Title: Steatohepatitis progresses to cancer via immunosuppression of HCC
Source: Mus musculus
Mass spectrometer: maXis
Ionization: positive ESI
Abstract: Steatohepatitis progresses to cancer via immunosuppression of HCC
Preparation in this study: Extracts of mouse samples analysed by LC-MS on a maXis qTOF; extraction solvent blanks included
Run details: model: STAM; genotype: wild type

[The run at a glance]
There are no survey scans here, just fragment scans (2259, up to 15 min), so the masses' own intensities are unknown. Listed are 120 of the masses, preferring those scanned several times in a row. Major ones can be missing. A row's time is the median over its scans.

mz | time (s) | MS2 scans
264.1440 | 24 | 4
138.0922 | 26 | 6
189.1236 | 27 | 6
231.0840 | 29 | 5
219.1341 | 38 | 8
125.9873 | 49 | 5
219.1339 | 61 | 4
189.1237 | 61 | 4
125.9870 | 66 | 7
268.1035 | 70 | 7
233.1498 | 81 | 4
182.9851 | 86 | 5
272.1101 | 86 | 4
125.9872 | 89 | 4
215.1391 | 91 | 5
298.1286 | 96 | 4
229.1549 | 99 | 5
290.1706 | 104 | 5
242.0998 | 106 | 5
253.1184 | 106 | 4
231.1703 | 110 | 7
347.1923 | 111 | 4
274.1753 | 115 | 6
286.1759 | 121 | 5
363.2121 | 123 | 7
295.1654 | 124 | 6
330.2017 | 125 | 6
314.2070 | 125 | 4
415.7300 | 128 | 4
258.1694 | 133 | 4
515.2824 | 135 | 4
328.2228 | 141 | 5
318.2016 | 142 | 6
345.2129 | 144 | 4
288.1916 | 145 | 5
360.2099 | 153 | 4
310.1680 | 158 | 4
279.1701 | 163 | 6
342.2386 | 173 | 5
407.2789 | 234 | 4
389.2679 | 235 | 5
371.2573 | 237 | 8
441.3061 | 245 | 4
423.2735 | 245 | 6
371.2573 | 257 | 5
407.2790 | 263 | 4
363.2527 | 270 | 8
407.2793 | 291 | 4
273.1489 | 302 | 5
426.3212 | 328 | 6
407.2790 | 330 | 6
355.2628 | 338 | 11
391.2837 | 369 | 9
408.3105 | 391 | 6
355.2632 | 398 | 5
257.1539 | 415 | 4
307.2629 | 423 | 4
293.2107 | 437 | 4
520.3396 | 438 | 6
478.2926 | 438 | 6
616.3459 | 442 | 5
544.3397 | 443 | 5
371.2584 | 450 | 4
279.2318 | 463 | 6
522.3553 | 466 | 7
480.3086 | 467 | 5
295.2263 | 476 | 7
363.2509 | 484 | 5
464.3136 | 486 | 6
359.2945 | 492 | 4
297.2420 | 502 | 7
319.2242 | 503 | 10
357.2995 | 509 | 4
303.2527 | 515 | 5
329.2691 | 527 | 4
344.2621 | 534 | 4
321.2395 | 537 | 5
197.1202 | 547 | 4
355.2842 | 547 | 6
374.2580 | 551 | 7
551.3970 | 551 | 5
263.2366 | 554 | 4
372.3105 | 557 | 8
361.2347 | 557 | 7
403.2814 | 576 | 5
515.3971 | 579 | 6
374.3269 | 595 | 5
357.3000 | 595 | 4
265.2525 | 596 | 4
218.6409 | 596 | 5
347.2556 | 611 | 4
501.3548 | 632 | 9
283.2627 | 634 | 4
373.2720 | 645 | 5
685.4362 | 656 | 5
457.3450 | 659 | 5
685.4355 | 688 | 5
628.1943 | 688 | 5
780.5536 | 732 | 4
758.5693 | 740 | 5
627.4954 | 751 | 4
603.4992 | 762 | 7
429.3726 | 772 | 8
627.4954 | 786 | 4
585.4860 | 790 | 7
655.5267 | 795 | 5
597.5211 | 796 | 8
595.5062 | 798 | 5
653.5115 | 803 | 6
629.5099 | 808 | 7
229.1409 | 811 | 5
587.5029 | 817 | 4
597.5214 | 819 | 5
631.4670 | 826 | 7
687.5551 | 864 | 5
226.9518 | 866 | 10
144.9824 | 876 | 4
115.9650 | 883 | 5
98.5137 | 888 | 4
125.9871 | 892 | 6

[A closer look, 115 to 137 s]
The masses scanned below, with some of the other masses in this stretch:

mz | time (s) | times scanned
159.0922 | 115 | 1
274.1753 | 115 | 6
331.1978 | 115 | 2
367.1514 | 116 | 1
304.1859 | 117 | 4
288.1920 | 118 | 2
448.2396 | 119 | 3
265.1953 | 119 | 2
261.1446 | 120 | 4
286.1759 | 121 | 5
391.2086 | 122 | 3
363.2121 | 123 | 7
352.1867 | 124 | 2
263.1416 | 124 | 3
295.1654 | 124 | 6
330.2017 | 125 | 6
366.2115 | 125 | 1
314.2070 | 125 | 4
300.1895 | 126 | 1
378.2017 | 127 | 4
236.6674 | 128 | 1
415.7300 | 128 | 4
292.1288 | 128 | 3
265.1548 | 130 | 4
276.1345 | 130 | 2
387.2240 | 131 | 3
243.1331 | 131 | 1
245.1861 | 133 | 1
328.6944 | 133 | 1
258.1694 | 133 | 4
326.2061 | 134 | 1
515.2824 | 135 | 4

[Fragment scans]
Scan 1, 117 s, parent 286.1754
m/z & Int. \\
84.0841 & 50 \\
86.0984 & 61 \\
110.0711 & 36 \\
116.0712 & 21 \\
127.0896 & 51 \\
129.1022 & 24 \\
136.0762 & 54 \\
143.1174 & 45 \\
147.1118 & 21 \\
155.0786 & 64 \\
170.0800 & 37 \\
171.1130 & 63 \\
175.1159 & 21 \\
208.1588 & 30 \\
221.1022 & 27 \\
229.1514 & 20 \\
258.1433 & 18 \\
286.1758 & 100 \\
Ion formula C13H24N3O4+; adduct and structure open. This scan alone may not settle the call.

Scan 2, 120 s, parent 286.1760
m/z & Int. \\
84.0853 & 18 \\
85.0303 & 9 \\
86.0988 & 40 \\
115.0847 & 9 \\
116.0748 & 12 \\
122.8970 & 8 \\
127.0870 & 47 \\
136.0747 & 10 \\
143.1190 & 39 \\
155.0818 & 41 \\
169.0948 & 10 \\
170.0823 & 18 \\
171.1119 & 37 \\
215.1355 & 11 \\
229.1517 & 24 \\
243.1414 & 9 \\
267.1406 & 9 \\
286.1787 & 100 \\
Ion C13H24N3O4+, likely [M+H]+ of C13H23N3O4; structure open.

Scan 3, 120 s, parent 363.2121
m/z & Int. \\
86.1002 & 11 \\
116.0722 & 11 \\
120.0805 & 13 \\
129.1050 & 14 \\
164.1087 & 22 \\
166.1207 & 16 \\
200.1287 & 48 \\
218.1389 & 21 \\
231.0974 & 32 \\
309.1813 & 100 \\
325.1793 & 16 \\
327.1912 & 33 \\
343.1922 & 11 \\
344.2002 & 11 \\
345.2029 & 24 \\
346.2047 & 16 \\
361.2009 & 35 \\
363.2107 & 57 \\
Losses from the precursor: H2O to 345.2029, 3 H2O to 309.1813. Formula: undetermined. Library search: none.

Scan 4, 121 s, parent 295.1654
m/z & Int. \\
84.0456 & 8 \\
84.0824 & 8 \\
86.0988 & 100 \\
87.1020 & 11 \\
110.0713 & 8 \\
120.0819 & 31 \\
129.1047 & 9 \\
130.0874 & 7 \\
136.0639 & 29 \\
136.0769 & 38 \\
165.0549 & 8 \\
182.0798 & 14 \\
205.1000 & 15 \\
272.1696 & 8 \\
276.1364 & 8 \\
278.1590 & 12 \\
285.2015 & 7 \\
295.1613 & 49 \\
Ion formula C15H23N2O4+; adduct and structure open. This scan alone may not settle the call.

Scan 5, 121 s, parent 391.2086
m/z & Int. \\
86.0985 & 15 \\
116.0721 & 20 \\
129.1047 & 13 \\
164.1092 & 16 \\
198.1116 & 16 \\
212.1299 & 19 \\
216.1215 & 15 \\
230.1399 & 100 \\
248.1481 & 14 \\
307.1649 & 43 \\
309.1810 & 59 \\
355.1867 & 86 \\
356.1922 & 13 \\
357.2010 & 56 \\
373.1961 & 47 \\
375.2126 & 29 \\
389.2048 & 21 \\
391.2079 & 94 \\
Tentative composition C17H31N2O8+. This scan alone may not settle the call.

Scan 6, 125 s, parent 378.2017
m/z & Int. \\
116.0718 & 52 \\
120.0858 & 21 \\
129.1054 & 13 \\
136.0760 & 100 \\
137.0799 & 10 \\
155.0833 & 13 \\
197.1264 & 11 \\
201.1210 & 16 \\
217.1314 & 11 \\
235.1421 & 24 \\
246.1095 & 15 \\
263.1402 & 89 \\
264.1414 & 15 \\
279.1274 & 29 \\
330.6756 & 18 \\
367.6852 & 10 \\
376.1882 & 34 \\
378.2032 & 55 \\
Ion C19H28N3O5+, likely [M+H]+ of C19H27N3O5; structure open. Likely class: Carboxylic acids and derivatives.
Ranked candidates for C19H27N3O5 [M+H]+:
Val-Tyr-Pro, CC(C)C(N)C(=O)NC(Cc1ccc(O)cc1)C(=O)N1CCCC1C(=O)O (0.26)
Tyr-Val-Pro, CC(C)C(NC(=O)C(N)Cc1ccc(O)cc1)C(=O)N1CCCC1C(=O)O (0.22)
none of these (0.52)
Assigned peaks:
116.0718 C5H10NO2+
136.0760 C8H10NO+
246.1095 C9H16N3O5+ (loss of C10H12)
263.1402 C14H19N2O3+ (loss of C5H9NO2)
279.1274 C18H17NO2+•
378.2032 C19H28N3O5+ precursor

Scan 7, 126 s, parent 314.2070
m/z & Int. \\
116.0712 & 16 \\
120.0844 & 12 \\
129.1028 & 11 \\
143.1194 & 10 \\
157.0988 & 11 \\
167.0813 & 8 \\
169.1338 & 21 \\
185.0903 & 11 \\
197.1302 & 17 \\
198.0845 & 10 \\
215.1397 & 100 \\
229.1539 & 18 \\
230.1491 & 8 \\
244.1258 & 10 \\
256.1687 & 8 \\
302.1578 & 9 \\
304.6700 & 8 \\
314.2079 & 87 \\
Ion C15H28N3O4+, likely [M+H]+ of C15H27N3O4; structure open. This scan alone may not settle the call.
Assigned peaks:
116.0712 C5H10NO2+ (loss of C10H18N2O2)
129.1028 C6H13N2O+ (loss of C9H15NO3)
143.1194 C7H15N2O+ (loss of C8H13NO3)
167.0813 C8H11N2O2+ (loss of C7H17NO2)
169.1338 C9H17N2O+ (loss of C6H11NO3)
197.1302 C10H17N2O2+ (loss of C5H11NO2)
215.1397 C10H19N2O3+ (loss of C5H9NO)
314.2079 C15H28N3O4+ precursor

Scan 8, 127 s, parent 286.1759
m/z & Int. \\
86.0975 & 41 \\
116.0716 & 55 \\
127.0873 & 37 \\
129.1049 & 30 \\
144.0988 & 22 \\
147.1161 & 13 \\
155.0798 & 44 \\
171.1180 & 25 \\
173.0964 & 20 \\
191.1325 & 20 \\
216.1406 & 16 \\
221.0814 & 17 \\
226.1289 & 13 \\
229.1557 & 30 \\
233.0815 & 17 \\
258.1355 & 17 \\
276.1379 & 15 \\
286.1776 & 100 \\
Ion C13H24N3O4+, likely [M+H]+ of C13H23N3O4; structure open.

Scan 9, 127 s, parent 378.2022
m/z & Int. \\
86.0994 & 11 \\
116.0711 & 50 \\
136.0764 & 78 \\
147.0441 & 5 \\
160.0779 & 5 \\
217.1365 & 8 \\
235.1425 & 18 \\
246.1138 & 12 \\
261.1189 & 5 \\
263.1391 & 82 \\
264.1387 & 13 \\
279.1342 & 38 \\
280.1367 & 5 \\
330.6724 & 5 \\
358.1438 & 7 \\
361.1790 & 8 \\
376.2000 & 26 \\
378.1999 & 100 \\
Ranked ion formulas (unconfirmed): C19H28N3O5+ 0.73. If right, neutral C19H27N3O5, [M+H]+. Under C19H28N3O5+: assigned ions: 279.1342 C14H19N2O4+, 264.1387 C18H18NO+, 263.1391 C14H19N2O3+, 246.1138 C14H16NO3+, 147.0441 C9H7O2+, 136.0764 C8H10NO+, 116.0711 C5H10NO2+. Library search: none.

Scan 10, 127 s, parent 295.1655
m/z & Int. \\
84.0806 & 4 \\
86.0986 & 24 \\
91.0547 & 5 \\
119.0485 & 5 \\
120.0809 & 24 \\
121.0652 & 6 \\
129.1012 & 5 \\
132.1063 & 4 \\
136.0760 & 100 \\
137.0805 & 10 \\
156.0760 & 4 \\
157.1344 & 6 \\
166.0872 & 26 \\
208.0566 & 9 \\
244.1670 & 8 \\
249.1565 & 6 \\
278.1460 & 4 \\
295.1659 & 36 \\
Ion C15H23N2O4+, likely [M+H]+ of C15H22N2O4; structure open. This scan alone may not settle the call.
Assigned peaks:
84.0806 C5H10N+
91.0547 C7H7+
120.0809 C8H10N+ (loss of C7H13NO4)
121.0652 C8H9O+ (loss of C7H14N2O3)
136.0760 C8H10NO+ (loss of C7H13NO3)
157.1344 C8H17N2O+ (loss of C7H6O3)
166.0872 C9H12NO2+ (loss of C6H11NO2)
295.1659 C15H23N2O4+ precursor

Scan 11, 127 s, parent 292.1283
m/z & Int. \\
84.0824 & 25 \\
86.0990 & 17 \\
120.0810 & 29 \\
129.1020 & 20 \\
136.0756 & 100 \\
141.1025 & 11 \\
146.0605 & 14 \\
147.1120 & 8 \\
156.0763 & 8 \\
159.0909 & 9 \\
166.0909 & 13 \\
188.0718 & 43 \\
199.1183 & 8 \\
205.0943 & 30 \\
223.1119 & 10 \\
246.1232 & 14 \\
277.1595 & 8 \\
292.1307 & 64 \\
Tentative composition C14H18N3O4+. This scan alone may not settle the call.
Assigned peaks:
120.0810 C8H10N+ (loss of C6H8N2O4)
129.1020 C6H13N2O+ (loss of C8H5NO3)
136.0756 C8H10NO+ (loss of C6H8N2O3)
141.1025 C7H13N2O+ (loss of C7H5NO3)
146.0605 C9H8NO+ (loss of C5H10N2O3)
188.0718 C11H10NO2+ (loss of C3H8N2O2)
292.1307 C14H18N3O4+ precursor

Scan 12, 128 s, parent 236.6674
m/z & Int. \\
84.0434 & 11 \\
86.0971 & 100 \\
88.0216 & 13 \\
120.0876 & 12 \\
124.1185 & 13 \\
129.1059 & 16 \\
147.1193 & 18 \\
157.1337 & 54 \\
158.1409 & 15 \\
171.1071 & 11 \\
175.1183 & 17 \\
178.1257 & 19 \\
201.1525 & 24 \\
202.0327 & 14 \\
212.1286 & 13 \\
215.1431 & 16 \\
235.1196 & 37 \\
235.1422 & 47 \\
Formula: undetermined. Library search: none.

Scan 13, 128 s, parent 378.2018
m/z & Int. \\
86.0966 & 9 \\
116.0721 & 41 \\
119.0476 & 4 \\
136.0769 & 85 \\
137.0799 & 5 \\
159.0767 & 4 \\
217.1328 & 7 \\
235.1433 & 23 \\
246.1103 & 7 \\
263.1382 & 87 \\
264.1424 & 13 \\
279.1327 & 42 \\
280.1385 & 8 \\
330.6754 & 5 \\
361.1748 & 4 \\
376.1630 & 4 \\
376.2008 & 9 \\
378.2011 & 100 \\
Low-mass fragments fit 136.0769 C8H10NO+, 86.0966 C5H12N+. Formula: undetermined. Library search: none.

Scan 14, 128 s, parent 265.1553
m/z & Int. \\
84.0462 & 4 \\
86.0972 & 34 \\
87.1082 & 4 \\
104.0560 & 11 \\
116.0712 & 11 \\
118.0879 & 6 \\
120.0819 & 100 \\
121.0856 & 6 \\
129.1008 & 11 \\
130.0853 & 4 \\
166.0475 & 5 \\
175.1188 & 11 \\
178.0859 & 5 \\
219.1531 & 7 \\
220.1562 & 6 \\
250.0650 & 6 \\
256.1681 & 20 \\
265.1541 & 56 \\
Low-mass fragments fit 120.0819 C8H10N+, 116.0712 C5H10NO2+, 86.0972 C5H12N+. Ranked ion formulas (unconfirmed): C14H21N2O3+ 0.31. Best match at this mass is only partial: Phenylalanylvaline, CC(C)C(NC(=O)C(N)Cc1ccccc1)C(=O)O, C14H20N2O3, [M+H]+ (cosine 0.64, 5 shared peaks).

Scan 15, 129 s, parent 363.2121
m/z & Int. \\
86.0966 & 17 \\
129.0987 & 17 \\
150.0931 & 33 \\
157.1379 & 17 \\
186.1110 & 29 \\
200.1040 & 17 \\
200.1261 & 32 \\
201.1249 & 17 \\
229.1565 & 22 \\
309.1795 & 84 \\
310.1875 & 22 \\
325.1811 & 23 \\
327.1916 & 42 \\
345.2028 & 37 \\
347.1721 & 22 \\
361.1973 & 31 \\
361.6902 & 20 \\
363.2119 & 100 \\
Tentative composition C16H31N2O7+. This scan alone may not settle the call.

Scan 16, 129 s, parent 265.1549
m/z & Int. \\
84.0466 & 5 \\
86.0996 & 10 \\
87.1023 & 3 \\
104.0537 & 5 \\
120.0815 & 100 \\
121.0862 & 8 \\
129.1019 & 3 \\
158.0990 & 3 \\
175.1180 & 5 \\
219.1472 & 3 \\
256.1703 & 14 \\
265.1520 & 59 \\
Low-mass fragments fit 120.0815 C8H10N+. Ranked ion formulas (unconfirmed): C14H21N2O3+ 0.56. If right, neutral C14H20N2O3, [M+H]+. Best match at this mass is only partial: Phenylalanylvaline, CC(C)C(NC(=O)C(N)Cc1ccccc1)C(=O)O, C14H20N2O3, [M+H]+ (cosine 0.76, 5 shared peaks).

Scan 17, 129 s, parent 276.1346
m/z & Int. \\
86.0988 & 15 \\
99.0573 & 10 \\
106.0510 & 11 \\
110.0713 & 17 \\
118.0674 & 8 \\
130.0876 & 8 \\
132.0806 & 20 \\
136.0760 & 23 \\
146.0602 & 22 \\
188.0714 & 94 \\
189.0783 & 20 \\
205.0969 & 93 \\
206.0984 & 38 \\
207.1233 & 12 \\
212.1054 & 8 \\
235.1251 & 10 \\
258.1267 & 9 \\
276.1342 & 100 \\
[M+H]+ of C14H17N3O3; a weak lead is Alanyl-tryptophan, CC(N)C(=O)NC(Cc1c[nH]c2ccccc12)C(=O)O or something close to it. Likely class: Carboxylic acids and derivatives.
Assigned peaks:
106.0510 C3H8NO3+ (loss of C11H10N2)
110.0713 C5H8N3+ (loss of C9H10O3)
130.0876 C6H12NO2+ (loss of C8H6N2O)
132.0806 C9H10N+ (loss of C5H8N2O3)
136.0760 C8H10NO+ (loss of C6H8N2O2)
146.0602 C9H8NO+ (loss of C5H10N2O2)
188.0714 C11H10NO2+ (loss of C3H8N2O)
189.0783 C11H11NO2+•
276.1342 C14H18N3O3+ precursor

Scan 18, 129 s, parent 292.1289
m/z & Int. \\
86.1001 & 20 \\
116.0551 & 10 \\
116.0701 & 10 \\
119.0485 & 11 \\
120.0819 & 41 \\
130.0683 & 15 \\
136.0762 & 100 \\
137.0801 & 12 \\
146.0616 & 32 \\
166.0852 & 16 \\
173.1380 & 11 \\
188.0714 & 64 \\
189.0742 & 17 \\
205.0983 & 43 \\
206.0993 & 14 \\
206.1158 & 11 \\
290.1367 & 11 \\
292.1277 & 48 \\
Ion C14H18N3O4+, likely [M+H]+ of C14H17N3O4; structure open. Likely class: Carboxylic acids and derivatives.
Assigned peaks:
116.0701 C5H10NO2+ (loss of C9H8N2O2)
119.0485 C6H5N3+•
120.0819 C8H10N+ (loss of C6H8N2O4)
136.0762 C8H10NO+ (loss of C6H8N2O3)
188.0714 C11H10NO2+ (loss of C3H8N2O2)
205.0983 C11H13N2O2+ (loss of C3H5NO2)
292.1277 C14H18N3O4+ precursor

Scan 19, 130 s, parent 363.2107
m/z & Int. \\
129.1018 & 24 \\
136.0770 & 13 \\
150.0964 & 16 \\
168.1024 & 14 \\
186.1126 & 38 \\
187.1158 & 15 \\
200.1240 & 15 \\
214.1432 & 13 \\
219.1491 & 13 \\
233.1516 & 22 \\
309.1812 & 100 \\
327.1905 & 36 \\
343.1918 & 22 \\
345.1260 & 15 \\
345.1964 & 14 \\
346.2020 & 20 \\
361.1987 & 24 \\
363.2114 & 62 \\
Losses from the precursor: 2 H2O to 327.1905, 3 H2O to 309.1812. Formula: undetermined. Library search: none.

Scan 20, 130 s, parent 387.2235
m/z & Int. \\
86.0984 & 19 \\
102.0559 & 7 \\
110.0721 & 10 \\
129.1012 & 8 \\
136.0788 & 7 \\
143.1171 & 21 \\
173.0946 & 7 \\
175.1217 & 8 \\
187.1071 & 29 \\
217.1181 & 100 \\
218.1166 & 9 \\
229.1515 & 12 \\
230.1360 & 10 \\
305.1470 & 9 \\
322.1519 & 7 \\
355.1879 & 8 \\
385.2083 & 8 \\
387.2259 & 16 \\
Tentative composition C17H31N4O6+. This scan alone may not settle the call.
Assigned peaks:
102.0559 C4H8NO2+
110.0721 C5H8N3+
217.1181 C9H17N2O4+ (loss of C8H14N2O2)
305.1470 C11H21N4O6+ (loss of C6H10)
387.2259 C17H31N4O6+ precursor

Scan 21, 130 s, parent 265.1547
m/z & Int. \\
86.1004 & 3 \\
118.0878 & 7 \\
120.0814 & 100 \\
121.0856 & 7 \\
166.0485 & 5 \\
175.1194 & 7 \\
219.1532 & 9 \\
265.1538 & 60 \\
Low-mass fragments fit 120.0814 C8H10N+. Ranked ion formulas (unconfirmed): C14H21N2O3+ 0.36. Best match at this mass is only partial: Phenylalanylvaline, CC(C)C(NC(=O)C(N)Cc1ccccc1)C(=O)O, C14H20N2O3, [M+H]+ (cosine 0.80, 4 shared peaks).

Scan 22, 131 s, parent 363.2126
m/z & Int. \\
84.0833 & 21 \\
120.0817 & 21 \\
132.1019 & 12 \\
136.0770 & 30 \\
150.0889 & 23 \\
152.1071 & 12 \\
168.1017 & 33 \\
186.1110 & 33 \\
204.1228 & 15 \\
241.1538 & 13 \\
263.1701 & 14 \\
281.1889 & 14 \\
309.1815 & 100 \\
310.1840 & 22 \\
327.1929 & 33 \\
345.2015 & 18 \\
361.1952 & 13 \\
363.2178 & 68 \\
Losses from the precursor: 2 H2O to 327.1929, 3 H2O to 309.1815. Low-mass fragments fit 120.0817 C8H10N+. Formula: undetermined. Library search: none.

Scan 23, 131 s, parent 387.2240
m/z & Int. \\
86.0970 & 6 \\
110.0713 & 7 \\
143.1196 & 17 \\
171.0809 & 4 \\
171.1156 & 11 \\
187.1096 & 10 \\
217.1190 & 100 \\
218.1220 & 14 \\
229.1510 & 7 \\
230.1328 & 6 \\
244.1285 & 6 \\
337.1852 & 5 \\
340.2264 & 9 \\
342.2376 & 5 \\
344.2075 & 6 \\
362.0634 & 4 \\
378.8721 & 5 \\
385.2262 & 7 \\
Tentative composition C17H31N4O6+.
Assigned peaks:
86.0970 C5H12N+
110.0713 C5H8N3+
171.0809 C12H11O+
217.1190 C9H17N2O4+ (loss of C8H14N2O2)

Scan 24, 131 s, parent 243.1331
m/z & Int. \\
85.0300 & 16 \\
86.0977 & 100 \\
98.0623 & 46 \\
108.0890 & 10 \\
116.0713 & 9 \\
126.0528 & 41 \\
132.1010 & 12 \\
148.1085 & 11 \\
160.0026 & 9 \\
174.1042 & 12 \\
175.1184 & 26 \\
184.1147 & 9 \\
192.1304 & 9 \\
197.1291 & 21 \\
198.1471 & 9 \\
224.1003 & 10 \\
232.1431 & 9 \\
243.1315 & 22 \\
Tentative composition C11H19N2O4+.

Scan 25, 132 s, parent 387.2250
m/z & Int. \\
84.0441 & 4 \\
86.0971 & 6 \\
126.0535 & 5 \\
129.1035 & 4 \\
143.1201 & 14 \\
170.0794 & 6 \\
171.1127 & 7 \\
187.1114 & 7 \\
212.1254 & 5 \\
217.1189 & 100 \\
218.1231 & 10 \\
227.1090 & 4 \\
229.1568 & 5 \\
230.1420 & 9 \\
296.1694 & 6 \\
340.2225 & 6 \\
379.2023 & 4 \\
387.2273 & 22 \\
Tentative composition C17H31N4O6+. This scan alone may not settle the call.
Assigned peaks:
84.0441 C4H6NO+
86.0971 C5H12N+
171.1127 C8H15N2O2+
212.1254 C6H18N3O5+ (loss of C11H13NO)
217.1189 C9H17N2O4+ (loss of C8H14N2O2)
387.2273 C17H31N4O6+ precursor

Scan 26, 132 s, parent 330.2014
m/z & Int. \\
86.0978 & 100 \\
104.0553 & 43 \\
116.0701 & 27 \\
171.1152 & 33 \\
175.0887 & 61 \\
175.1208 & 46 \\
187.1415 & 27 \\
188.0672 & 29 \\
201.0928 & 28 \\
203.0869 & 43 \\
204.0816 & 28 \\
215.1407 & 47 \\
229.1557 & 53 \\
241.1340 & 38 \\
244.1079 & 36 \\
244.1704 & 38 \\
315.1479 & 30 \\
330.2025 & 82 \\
Ion formula C15H28N3O5+; adduct and structure open. This scan alone may not settle the call.

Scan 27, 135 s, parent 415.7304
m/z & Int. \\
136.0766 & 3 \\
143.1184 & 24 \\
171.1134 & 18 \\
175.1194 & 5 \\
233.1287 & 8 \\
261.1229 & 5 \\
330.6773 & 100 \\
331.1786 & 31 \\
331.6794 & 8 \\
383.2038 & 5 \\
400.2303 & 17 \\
Low-mass fragments fit 171.1134 C8H15N2O2+, 143.1184 C7H15N2O+. Formula: undetermined. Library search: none.

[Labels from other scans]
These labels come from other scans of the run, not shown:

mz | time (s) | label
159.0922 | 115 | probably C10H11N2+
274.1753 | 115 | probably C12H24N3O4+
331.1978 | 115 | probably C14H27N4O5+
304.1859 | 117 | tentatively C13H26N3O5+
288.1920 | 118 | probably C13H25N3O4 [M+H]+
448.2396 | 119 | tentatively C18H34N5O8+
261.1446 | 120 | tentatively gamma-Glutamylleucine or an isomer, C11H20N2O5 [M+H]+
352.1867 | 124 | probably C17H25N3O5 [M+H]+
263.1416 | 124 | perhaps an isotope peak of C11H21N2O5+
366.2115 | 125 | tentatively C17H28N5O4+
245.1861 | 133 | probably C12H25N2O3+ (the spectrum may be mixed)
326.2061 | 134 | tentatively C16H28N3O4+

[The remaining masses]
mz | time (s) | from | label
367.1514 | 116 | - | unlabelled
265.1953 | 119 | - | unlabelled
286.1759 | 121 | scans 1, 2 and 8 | probably C13H23N3O4 [M+H]+
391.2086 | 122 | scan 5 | tentatively C17H31N2O8+
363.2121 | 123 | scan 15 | tentatively C16H31N2O7+
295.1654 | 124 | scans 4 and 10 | probably C15H22N2O4 [M+H]+
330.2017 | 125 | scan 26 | probably C15H28N3O5+
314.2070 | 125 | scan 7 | probably C15H27N3O4 [M+H]+
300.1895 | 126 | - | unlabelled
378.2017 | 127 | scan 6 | probably C19H27N3O5 [M+H]+
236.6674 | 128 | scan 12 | unlabelled
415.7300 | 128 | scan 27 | unlabelled
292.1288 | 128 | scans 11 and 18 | probably C14H17N3O4 [M+H]+
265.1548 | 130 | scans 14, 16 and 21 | unlabelled
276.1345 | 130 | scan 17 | tentatively Alanyl-tryptophan or an isomer, C14H17N3O3 [M+H]+
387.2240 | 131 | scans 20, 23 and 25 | tentatively C17H31N4O6+
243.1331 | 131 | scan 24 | tentatively C11H19N2O4+
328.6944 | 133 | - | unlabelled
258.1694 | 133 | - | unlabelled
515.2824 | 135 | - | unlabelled